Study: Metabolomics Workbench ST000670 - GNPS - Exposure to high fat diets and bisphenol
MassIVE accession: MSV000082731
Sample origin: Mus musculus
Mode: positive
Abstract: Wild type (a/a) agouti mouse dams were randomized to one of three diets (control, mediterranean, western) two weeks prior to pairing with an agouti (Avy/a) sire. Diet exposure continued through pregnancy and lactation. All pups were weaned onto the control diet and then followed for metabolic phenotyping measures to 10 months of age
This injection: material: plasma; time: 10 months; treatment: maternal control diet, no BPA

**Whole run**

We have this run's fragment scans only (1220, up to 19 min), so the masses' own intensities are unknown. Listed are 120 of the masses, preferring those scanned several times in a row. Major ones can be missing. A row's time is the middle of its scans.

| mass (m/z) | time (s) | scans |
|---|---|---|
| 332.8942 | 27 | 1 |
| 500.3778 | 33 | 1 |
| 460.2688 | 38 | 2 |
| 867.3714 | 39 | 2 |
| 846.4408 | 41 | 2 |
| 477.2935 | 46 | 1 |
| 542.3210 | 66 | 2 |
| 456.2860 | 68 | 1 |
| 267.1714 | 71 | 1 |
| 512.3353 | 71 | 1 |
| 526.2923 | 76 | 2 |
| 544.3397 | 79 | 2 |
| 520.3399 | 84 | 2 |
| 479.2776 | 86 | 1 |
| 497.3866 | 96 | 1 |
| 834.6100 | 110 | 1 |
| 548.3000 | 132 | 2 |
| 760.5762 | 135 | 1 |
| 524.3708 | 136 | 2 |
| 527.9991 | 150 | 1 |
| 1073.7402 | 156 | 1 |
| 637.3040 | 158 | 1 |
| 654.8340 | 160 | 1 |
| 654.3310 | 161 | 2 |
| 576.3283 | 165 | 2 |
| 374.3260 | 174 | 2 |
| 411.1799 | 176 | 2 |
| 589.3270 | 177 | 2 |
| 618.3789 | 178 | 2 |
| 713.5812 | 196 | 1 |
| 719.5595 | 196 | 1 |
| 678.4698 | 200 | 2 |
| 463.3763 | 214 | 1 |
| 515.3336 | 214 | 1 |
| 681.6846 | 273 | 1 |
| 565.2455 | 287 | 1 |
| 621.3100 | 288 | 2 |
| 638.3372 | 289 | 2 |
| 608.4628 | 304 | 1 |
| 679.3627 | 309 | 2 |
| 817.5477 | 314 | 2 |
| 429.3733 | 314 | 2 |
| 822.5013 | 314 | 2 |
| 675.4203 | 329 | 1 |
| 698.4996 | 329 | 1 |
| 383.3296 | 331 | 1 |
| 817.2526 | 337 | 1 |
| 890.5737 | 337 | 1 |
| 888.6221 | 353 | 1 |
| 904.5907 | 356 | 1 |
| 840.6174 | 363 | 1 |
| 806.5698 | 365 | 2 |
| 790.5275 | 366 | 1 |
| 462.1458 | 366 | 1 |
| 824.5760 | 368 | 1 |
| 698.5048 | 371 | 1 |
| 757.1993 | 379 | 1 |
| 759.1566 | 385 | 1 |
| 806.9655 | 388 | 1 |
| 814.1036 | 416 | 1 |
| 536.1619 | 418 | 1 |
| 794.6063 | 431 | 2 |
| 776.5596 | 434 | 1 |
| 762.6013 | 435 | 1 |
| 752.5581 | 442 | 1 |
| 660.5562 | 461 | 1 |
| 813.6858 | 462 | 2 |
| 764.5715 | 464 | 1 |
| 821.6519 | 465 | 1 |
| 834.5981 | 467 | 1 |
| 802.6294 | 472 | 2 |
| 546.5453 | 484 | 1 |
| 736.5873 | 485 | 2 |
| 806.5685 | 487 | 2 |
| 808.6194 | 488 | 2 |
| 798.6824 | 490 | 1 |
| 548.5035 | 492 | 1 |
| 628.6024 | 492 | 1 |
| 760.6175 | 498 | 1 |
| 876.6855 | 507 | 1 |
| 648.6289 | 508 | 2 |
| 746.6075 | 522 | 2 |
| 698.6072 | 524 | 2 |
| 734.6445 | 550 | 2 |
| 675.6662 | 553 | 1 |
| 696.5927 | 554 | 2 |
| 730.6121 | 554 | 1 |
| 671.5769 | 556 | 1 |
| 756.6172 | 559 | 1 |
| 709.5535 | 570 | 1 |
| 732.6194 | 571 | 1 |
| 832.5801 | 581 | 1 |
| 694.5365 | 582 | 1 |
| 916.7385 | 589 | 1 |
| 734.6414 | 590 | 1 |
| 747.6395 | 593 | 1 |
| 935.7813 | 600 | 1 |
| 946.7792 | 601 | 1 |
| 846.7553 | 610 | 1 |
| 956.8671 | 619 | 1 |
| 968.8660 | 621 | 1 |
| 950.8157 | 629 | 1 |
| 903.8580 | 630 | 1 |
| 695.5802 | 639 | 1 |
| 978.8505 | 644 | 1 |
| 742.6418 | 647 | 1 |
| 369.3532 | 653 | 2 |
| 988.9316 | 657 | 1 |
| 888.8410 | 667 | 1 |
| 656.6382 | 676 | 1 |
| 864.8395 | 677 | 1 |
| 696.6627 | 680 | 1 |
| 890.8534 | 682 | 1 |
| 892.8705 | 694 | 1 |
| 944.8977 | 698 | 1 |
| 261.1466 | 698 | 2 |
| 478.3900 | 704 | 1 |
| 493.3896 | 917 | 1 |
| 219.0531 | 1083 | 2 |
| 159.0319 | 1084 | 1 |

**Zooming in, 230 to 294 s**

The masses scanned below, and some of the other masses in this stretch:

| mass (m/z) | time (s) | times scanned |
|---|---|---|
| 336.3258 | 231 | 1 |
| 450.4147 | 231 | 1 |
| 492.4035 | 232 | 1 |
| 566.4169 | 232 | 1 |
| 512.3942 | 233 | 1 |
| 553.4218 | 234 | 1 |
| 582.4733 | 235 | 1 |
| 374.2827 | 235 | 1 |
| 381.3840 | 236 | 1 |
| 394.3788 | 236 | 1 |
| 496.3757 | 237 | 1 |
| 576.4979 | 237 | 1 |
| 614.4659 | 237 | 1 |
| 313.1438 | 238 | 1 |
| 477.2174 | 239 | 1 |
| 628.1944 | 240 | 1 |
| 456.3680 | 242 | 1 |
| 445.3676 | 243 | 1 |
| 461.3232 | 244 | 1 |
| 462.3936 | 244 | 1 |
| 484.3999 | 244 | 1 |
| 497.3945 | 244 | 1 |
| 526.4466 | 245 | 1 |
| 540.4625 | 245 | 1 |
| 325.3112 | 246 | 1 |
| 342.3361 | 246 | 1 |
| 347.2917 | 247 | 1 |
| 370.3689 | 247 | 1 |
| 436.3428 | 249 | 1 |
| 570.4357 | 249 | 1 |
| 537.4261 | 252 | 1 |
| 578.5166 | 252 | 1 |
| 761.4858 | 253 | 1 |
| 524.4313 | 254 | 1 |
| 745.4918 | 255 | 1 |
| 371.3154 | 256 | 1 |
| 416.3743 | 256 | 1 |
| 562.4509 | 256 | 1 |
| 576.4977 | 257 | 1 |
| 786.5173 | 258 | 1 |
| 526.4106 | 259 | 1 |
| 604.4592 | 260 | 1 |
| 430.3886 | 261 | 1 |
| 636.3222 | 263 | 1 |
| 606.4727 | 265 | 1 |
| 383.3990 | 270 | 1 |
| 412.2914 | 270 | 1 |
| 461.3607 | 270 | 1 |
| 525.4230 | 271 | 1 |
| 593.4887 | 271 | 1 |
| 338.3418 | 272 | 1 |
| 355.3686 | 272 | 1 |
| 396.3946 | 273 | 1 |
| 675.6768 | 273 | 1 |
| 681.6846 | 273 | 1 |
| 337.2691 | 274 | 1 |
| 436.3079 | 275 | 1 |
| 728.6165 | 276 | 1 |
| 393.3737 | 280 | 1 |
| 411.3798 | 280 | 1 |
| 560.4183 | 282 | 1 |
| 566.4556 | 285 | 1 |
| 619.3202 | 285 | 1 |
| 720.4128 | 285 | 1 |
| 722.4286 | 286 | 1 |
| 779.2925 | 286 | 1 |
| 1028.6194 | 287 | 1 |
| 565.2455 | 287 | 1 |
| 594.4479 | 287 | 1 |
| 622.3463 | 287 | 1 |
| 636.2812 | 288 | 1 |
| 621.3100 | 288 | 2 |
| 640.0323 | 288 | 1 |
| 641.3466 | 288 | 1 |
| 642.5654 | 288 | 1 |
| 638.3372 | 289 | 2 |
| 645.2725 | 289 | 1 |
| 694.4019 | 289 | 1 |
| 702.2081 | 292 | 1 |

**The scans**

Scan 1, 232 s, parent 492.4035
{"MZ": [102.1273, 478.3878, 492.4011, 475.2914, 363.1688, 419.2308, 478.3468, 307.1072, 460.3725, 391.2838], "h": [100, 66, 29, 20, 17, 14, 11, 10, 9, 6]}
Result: Ion formula probably C30H54NO4+. This scan alone may not settle the call.
Peaks: m/z 492.4011 C30H54NO4+ (precursor); m/z 478.3878 C29H52NO4+ (loss of CH2); m/z 391.2838 C24H39O4+ (loss of C6H15N); m/z 102.1273 C6H16N+

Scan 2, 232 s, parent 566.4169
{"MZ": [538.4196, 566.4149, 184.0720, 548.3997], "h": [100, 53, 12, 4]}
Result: Probably LPC 21:0, C29H60NO7P, as [M+H]+.
Peaks: m/z 566.4149 C29H61NO7P+ (precursor); m/z 538.4196 C28H61NO6P+ (loss of CO); m/z 184.0720 C5H15NO4P+

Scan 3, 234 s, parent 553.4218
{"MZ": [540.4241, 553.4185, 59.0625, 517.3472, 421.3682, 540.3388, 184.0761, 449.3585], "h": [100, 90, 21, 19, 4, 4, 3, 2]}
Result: The ion is C31H57N2O6+. This ion alone may not settle the call. Much of the strong signal is not assigned to this ion.

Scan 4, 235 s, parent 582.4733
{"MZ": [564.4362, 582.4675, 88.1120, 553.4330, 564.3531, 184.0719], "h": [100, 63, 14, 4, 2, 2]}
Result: Ranked ion formulas (unconfirmed): C34H64NO6+, score 0.44. Low-mass fragments fit 88.1120 C5H14N+.

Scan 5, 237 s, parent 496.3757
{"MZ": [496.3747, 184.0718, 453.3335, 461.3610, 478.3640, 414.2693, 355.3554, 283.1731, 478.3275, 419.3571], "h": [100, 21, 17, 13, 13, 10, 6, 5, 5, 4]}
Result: The ion is C25H55NO6P+.

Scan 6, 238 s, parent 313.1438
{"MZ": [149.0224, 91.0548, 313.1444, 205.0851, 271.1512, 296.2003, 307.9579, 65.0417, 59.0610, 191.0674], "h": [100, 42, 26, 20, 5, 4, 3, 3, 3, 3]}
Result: [M+H]+ of C19H20O4; probably Benzyl butyl phthalate, CCCCOC(=O)c1ccccc1C(=O)OCc1ccccc1 or a near isomer. Class: Benzene and substituted derivatives.
Structure candidates for C19H20O4 [M+H]+, most likely first: Benzyl butyl phthalate, CCCCOC(=O)c1ccccc1C(=O)OCc1ccccc1, p=45%; other, p=55%
Peaks: m/z 313.1444 C19H21O4+ (precursor); m/z 205.0851 C12H13O3+ (loss of C7H8O); m/z 149.0224 C8H5O3+ (loss of C11H16O); m/z 91.0548 C7H7+

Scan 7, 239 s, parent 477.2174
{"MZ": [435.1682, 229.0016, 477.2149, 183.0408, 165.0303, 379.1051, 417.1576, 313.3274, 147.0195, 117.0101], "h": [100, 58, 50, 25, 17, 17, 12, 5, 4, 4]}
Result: Ion formula probably C22H39O7P2+. Class: Benzene and substituted derivatives.
Peaks: m/z 477.2149 C22H39O7P2+ (precursor); m/z 435.1682 C19H33O7P2+ (loss of C3H6); m/z 417.1576 C19H31O6P2+ (loss of C3H8O); m/z 379.1051 C15H25O7P2+ (loss of C7H14); m/z 229.0016 C5H11O6P2+; m/z 165.0303 C5H10O4P+; m/z 147.0195 C5H8O3P+

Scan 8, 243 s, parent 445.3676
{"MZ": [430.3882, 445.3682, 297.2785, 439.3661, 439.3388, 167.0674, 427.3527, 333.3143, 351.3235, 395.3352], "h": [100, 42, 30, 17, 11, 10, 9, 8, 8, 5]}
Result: Ion formula probably C29H49O3+. This ion alone may not settle the call.

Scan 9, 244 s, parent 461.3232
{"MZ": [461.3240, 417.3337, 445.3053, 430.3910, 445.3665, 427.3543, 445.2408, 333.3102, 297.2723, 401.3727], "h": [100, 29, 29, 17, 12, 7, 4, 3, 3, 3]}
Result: The ion is C26H46NaO5+. This ion alone may not settle the call.

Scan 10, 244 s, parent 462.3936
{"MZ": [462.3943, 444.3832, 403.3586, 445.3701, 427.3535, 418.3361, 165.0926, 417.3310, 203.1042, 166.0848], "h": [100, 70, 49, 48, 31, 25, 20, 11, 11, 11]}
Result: Ion formula probably C29H52NO3+. This scan alone may not settle the call.
Peaks: m/z 462.3943 C29H52NO3+ (precursor); m/z 445.3701 C29H49O3+ (loss of NH3); m/z 444.3832 C29H50NO2+ (loss of H2O); m/z 403.3586 C27H47O2+ (loss of C2H5NO)

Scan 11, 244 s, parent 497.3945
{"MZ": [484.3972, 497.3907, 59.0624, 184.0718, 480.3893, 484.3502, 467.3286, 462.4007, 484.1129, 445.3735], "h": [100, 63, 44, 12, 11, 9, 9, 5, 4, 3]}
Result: Ion formula probably C28H53N2O5+. This ion alone may not settle the call. Much of the strong signal is not assigned to this ion.

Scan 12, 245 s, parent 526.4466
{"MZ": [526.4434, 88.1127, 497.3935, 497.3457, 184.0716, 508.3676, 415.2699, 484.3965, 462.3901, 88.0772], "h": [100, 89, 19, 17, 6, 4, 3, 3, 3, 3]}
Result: Ranked ion formulas (unconfirmed): C31H60NO5+, score 0.41. Low-mass fragments fit 88.1127 C5H14N+.

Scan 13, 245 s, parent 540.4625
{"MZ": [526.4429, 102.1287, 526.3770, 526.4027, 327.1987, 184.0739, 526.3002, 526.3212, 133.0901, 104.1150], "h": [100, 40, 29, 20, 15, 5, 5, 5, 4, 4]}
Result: Ranked ion formulas (unconfirmed): C32H62NO5+, score 0.21. Low-mass fragments fit 102.1287 C6H16N+.

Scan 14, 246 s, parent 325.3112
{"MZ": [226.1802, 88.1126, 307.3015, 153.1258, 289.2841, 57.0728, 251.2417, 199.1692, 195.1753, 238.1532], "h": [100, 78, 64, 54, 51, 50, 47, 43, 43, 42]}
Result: Mass differences fit H2O to 307.3015. Low-mass fragments fit 88.1126 C5H14N+.

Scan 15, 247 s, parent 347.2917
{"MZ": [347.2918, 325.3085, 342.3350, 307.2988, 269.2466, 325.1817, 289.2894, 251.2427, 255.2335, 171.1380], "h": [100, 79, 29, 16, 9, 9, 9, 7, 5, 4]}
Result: The ion is C21H40NaO2+. This ion alone may not settle the call.

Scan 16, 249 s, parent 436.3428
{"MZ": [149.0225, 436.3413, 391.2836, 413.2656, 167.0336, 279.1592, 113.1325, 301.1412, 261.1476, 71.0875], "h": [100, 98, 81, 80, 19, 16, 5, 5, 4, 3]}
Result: C26H46NO4+; most likely C26H42O4 as [M+NH4]+. No structure assigned. Class: Benzene and substituted derivatives. This scan alone may not settle the call.
Peaks: m/z 436.3413 C26H46NO4+ (precursor); m/z 391.2836 C24H39O4+ (loss of C2H7N); m/z 279.1592 C16H23O4+ (loss of C10H23N); m/z 167.0336 C8H7O4+; m/z 149.0225 C8H5O3+; m/z 113.1325 C8H17+

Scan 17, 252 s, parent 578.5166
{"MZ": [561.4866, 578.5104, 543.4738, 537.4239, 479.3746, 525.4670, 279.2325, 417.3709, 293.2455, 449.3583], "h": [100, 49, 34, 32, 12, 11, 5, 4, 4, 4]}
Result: C36H68NO4+; most likely C36H64O4 as [M+NH4]+. No structure assigned. Class: Fatty Acyls.
Peaks: m/z 578.5104 C36H68NO4+ (precursor); m/z 561.4866 C36H65O4+ (loss of NH3); m/z 543.4738 C36H63O3+ (loss of H2O + NH3); m/z 525.4670 C36H61O2+ (loss of 2 H2O + NH3); m/z 279.2325 C18H31O2+

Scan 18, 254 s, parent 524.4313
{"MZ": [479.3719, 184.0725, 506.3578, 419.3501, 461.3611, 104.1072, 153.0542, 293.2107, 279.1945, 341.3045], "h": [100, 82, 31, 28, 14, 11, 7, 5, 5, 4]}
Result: Mass differences fit C2H7N to 479.3719. Low-mass fragments fit 104.1072 C5H14NO+.

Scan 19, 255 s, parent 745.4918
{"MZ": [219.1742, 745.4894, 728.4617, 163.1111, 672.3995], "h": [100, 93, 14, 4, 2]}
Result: [M+NH4]+ of C44H61N3O6; best candidate, uncertain: CC(C)(C)c1cc(Cn2c(=O)n(Cc3cc(C(C)(C)C)c(O)c(C(C)(C)C)c3)c(=O)n(Cc3cc(C(C)(C)C)c(O)c(C(C)(C)C)c3)c2=O)ccc1O. Class: Benzene and substituted derivatives.
Structure candidates for C44H61N3O6 [M+NH4]+, most likely first: CC(C)(C)c1cc(Cn2c(=O)n(Cc3cc(C(C)(C)C)c(O)c(C(C)(C)C)c3)c(=O)n(Cc3cc(C(C)(C)C)c(O)c(C(C)(C)C)c3)c2=O)ccc1O, p=67%; other, p=33%
Peaks: m/z 745.4894 C44H65N4O6+ (precursor); m/z 728.4617 C44H62N3O6+ (loss of NH3); m/z 219.1742 C15H23O+

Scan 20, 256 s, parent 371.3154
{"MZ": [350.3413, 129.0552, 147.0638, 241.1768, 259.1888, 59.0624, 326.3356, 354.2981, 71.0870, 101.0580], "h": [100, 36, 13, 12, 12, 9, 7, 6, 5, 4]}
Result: C22H43O4+; most likely C22H42O4 as [M+H]+. No structure assigned. Much of the strong signal is not assigned to this ion.

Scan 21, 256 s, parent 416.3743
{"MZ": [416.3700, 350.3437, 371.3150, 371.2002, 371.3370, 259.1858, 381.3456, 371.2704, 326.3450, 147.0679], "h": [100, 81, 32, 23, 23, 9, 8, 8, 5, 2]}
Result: Ion formula probably C24H50NO4+.
Structure candidates for C24H46O4 [M+NH4]+, most likely first: Dilauroyl peroxide, CCCCCCCCCCCC(=O)OOC(=O)CCCCCCCCCCC, p=28%; other, p=72%
Peaks: m/z 416.3700 C24H50NO4+ (precursor); m/z 371.3150 C22H43O4+ (loss of C2H7N); m/z 350.3437 C23H44NO+

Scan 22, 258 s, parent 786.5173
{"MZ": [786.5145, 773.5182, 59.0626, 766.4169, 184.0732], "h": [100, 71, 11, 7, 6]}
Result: Ion formula probably C46H68N5O6+. This ion alone may not settle the call.

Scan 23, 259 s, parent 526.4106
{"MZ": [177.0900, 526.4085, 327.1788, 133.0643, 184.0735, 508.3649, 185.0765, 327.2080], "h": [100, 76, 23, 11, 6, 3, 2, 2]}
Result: Ranked ion formulas (unconfirmed): C30H56NO6+, score 0.76. Assuming C30H56NO6+: assigned ions: 327.1788 C17H27O6+, 177.0900 C11H13O2+, 133.0643 C9H9O+.

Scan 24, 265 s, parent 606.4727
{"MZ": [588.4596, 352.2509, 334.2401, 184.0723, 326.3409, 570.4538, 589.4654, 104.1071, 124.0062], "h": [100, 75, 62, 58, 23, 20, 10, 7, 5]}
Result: Mass differences fit H2O to 588.4596, 2 H2O to 570.4538. Low-mass fragments fit 104.1071 C5H14NO+.

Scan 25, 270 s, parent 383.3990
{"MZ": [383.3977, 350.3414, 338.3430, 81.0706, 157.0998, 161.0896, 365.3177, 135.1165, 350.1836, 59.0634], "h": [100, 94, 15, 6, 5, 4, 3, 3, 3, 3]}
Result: C24H51N2O+; most likely C24H50N2O as [M+H]+. No structure assigned.

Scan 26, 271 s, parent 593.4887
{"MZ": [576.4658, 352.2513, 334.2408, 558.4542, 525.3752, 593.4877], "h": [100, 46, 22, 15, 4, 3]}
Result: [M+NH4]+ of C32H65NO5S; a weak lead is Sulfobacin B, CC(C)CCCCCCCCCCCC(=O)NC(CS(=O)(=O)O)C(O)CCCCCCCCCCCC(C)C or something close to it. Class: Fatty Acyls.
Peaks: m/z 593.4877 C32H69N2O5S+ (precursor); m/z 576.4658 C32H66NO5S+ (loss of NH3); m/z 558.4542 C32H64NO4S+ (loss of H2O + NH3); m/z 352.2513 C17H38NO4S+; m/z 334.2408 C17H36NO3S+

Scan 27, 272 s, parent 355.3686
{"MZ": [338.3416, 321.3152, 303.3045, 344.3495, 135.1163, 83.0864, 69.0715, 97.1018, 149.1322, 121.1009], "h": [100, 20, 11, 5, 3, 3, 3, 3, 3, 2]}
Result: Ion formula probably C22H47N2O+.
Peaks: m/z 338.3416 C22H44NO+ (loss of NH3)

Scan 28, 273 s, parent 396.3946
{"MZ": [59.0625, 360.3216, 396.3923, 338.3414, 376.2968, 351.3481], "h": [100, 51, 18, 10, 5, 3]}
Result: Ion formula probably C24H50N3O+. This ion alone may not settle the call. Much of the strong signal is not assigned to this ion.

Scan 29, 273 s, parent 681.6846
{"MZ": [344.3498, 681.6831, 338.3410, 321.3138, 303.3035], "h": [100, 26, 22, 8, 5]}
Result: Ranked ion formulas (unconfirmed): C43H89N2O3+, score 0.76. If right, neutral C43H88N2O3, [M+H]+. Assuming C43H89N2O3+: assigned ions: 344.3498 C21H46NO2+, 338.3410 C22H44NO+, 321.3138 C22H41O+, 303.3035 C22H39+.

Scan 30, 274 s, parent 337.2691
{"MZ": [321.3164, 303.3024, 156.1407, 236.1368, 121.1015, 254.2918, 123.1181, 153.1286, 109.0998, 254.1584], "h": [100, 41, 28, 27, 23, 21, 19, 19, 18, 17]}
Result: Low-mass fragments fit 121.1015 C9H13+.

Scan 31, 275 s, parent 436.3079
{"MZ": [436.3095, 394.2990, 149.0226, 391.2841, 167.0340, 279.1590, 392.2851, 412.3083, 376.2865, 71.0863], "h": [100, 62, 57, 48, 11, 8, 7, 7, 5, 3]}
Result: Mass differences fit C2H2O to 394.2990, CH3NO to 391.2841.

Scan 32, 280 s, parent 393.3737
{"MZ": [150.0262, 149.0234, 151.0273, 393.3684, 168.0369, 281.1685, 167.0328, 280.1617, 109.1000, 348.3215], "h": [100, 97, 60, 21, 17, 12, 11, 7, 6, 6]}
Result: The ion is C26H49O2+. This ion alone may not settle the call. Much of the strong signal is not assigned to this ion.

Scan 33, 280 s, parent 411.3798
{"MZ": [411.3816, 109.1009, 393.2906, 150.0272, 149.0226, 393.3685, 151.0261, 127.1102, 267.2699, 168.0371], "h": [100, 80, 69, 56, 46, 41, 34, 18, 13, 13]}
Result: C26H51O3+; most likely C26H50O3 as [M+H]+. No structure assigned.

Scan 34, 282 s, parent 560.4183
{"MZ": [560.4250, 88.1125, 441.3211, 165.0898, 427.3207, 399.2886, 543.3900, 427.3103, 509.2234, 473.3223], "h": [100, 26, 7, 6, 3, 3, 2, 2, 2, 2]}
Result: Low-mass fragments fit 88.1125 C5H14N+.

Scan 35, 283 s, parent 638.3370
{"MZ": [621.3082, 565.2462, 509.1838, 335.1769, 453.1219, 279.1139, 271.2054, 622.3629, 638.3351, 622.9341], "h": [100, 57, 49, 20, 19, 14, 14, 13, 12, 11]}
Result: Ion formula probably C33H54NO7P2+.
Structure candidates for C33H50O7P2 [M+NH4]+, most likely first: CC(C)(C)c1ccc(OP2OCC3(CO2)COP(=O)(Oc2ccc(C(C)(C)C)cc2C(C)(C)C)OC3)c(C(C)(C)C)c1, p=39%; other, p=61%
Peaks: m/z 638.3351 C33H54NO7P2+ (precursor); m/z 621.3082 C33H51O7P2+ (loss of NH3); m/z 565.2462 C29H43O7P2+ (loss of C4H11N); m/z 509.1838 C25H35O7P2+ (loss of C8H19N); m/z 453.1219 C21H27O7P2+ (loss of C12H27N); m/z 271.2054 C19H27O+

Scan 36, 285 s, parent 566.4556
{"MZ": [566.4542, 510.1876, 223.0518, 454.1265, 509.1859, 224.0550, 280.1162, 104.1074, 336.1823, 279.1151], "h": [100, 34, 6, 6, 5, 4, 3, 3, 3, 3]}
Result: Ion formula probably C30H65NO6P+.

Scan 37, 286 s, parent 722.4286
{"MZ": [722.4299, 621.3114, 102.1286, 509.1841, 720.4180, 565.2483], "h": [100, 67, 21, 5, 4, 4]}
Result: Ranked ion formulas (unconfirmed): C35H64NO14+, score 0.09. Low-mass fragments fit 102.1286 C6H16N+.

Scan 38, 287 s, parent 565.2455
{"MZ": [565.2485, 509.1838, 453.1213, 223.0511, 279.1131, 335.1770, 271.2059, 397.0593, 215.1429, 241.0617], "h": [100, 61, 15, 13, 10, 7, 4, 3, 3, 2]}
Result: Ion formula probably C29H43O7P2+.
Peaks: m/z 565.2485 C29H43O7P2+ (precursor); m/z 509.1838 C25H35O7P2+ (loss of C4H8); m/z 453.1213 C21H27O7P2+ (loss of C8H16); m/z 397.0593 C17H19O7P2+ (loss of C12H24); m/z 271.2059 C19H27O+; m/z 215.1429 C15H19O+

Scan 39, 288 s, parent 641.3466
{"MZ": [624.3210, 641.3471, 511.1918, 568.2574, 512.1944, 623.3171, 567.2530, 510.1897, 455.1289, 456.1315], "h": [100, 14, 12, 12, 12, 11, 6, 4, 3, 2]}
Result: Ranked ion formulas (unconfirmed): C28H53N2O14+, score 0.12. Mass differences fit NH3 to 624.3210.

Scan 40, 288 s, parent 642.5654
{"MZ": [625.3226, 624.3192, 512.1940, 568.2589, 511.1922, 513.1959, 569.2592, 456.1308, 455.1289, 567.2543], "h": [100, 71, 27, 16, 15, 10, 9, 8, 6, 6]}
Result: Ion formula probably C38H76NO6+. Much of the strong signal is not assigned to this ion.

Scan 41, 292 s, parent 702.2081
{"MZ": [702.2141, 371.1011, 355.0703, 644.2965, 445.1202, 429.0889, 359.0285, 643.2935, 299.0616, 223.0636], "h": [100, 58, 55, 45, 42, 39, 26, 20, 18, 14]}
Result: Reads as siloxane background ion.

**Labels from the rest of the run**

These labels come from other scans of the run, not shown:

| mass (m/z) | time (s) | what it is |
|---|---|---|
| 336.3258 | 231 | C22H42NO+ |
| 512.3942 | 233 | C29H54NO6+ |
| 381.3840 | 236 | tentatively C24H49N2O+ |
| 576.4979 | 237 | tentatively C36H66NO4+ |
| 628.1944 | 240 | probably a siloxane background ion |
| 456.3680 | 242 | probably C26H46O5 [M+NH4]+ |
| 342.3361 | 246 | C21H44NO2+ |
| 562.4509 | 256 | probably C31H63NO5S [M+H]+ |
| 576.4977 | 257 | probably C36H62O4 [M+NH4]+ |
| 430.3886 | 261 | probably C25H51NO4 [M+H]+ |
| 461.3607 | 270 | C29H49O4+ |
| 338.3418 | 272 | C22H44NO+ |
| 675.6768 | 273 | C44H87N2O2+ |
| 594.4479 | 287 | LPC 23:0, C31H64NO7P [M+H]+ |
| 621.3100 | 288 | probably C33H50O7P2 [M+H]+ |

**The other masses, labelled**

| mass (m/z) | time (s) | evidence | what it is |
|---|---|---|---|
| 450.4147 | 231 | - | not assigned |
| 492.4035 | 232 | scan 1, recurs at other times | tentatively C30H54NO4+ (perhaps background, or a peak's tail) |
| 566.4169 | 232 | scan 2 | likely LPC 21:0, C29H60NO7P [M+H]+ |
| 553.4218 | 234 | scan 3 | probably C31H57N2O6+ (the spectrum may be mixed) |
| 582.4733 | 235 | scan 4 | not assigned |
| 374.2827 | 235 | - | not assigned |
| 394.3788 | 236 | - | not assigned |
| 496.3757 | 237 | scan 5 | probably C25H55NO6P+ |
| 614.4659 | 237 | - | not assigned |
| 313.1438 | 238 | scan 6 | likely Benzyl butyl phthalate or an isomer, C19H20O4 [M+H]+, usually a lab contaminant |
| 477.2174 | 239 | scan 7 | tentatively C22H39O7P2+ |
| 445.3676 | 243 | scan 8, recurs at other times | tentatively C29H49O3+ (perhaps background, or a peak's tail) |
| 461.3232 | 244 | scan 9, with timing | probably [M+Na]+ of the molecule that gives 456.3680 (C26H46O5) |
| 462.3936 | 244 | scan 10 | tentatively C29H52NO3+ |
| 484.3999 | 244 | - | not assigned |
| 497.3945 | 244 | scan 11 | tentatively C28H53N2O5+ (the spectrum may be mixed) |
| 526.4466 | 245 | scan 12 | not assigned |
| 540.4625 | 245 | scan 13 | not assigned |
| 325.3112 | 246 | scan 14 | not assigned |
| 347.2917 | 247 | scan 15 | probably C21H40NaO2+ |
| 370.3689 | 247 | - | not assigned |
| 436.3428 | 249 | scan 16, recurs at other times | probably C26H42O4 [M+NH4]+ (perhaps background, or a peak's tail) |
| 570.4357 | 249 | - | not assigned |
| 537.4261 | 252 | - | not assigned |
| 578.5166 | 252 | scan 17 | probably C36H64O4 [M+NH4]+ |
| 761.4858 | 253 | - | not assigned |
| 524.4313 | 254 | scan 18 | not assigned |
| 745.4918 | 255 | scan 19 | tentatively CC(C)(C)c1cc(Cn2c(=O)n(Cc3cc(C(C)(C)C)c(O)c(C(C)(C)C)c3)c(=O)n(Cc3cc(C(C)(C)C)c(O)c(C(C)(C)C)c3)c2=O)ccc1O, C44H61N3O6 [M+NH4]+, usually a lab contaminant |
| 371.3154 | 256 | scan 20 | probably C22H42O4 [M+H]+ (the spectrum may be mixed) |
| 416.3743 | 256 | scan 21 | tentatively C24H50NO4+ |
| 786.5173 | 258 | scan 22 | tentatively C46H68N5O6+ |
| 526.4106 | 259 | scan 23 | not assigned |
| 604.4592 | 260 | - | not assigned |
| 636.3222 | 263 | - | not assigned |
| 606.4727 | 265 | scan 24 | not assigned |
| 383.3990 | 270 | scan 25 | probably C24H50N2O [M+H]+ |
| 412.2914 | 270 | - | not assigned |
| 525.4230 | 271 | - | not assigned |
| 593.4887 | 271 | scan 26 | tentatively Sulfobacin B or an isomer, C32H65NO5S [M+NH4]+ |
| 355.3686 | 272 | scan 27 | tentatively C22H47N2O+ |
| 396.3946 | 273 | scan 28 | tentatively C24H50N3O+ (the spectrum may be mixed) |
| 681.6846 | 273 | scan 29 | not assigned |
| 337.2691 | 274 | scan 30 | not assigned |
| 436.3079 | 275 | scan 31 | not assigned |
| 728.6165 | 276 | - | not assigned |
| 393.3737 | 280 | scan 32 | probably C26H49O2+ (the spectrum may be mixed) |
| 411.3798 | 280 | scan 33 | probably C26H50O3 [M+H]+ |
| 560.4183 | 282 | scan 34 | not assigned |
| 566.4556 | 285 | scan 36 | tentatively C30H65NO6P+ |
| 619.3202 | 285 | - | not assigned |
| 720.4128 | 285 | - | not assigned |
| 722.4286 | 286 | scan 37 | not assigned |
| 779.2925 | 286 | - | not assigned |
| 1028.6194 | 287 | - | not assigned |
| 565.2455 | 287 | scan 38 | tentatively C29H43O7P2+ |
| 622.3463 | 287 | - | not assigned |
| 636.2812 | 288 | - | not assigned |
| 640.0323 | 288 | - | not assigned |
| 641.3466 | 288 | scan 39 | not assigned |
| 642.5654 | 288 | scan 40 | tentatively C38H76NO6+ (the spectrum may be mixed) |
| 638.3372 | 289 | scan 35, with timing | probably [M+NH4]+ of the molecule that gives 621.3100 (C33H50O7P2) |
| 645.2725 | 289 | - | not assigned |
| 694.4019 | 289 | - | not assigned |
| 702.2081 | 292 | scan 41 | probably a siloxane background ion |

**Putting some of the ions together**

- At 242 s, 2 masses probably come from one molecule, C26H46O5: 456.3680 [M+NH4]+ and 461.3232 [M+Na]+.
- At 288 s, 2 masses probably come from one molecule, C33H50O7P2: 621.3100 [M+H]+ and 638.3372 [M+NH4]+.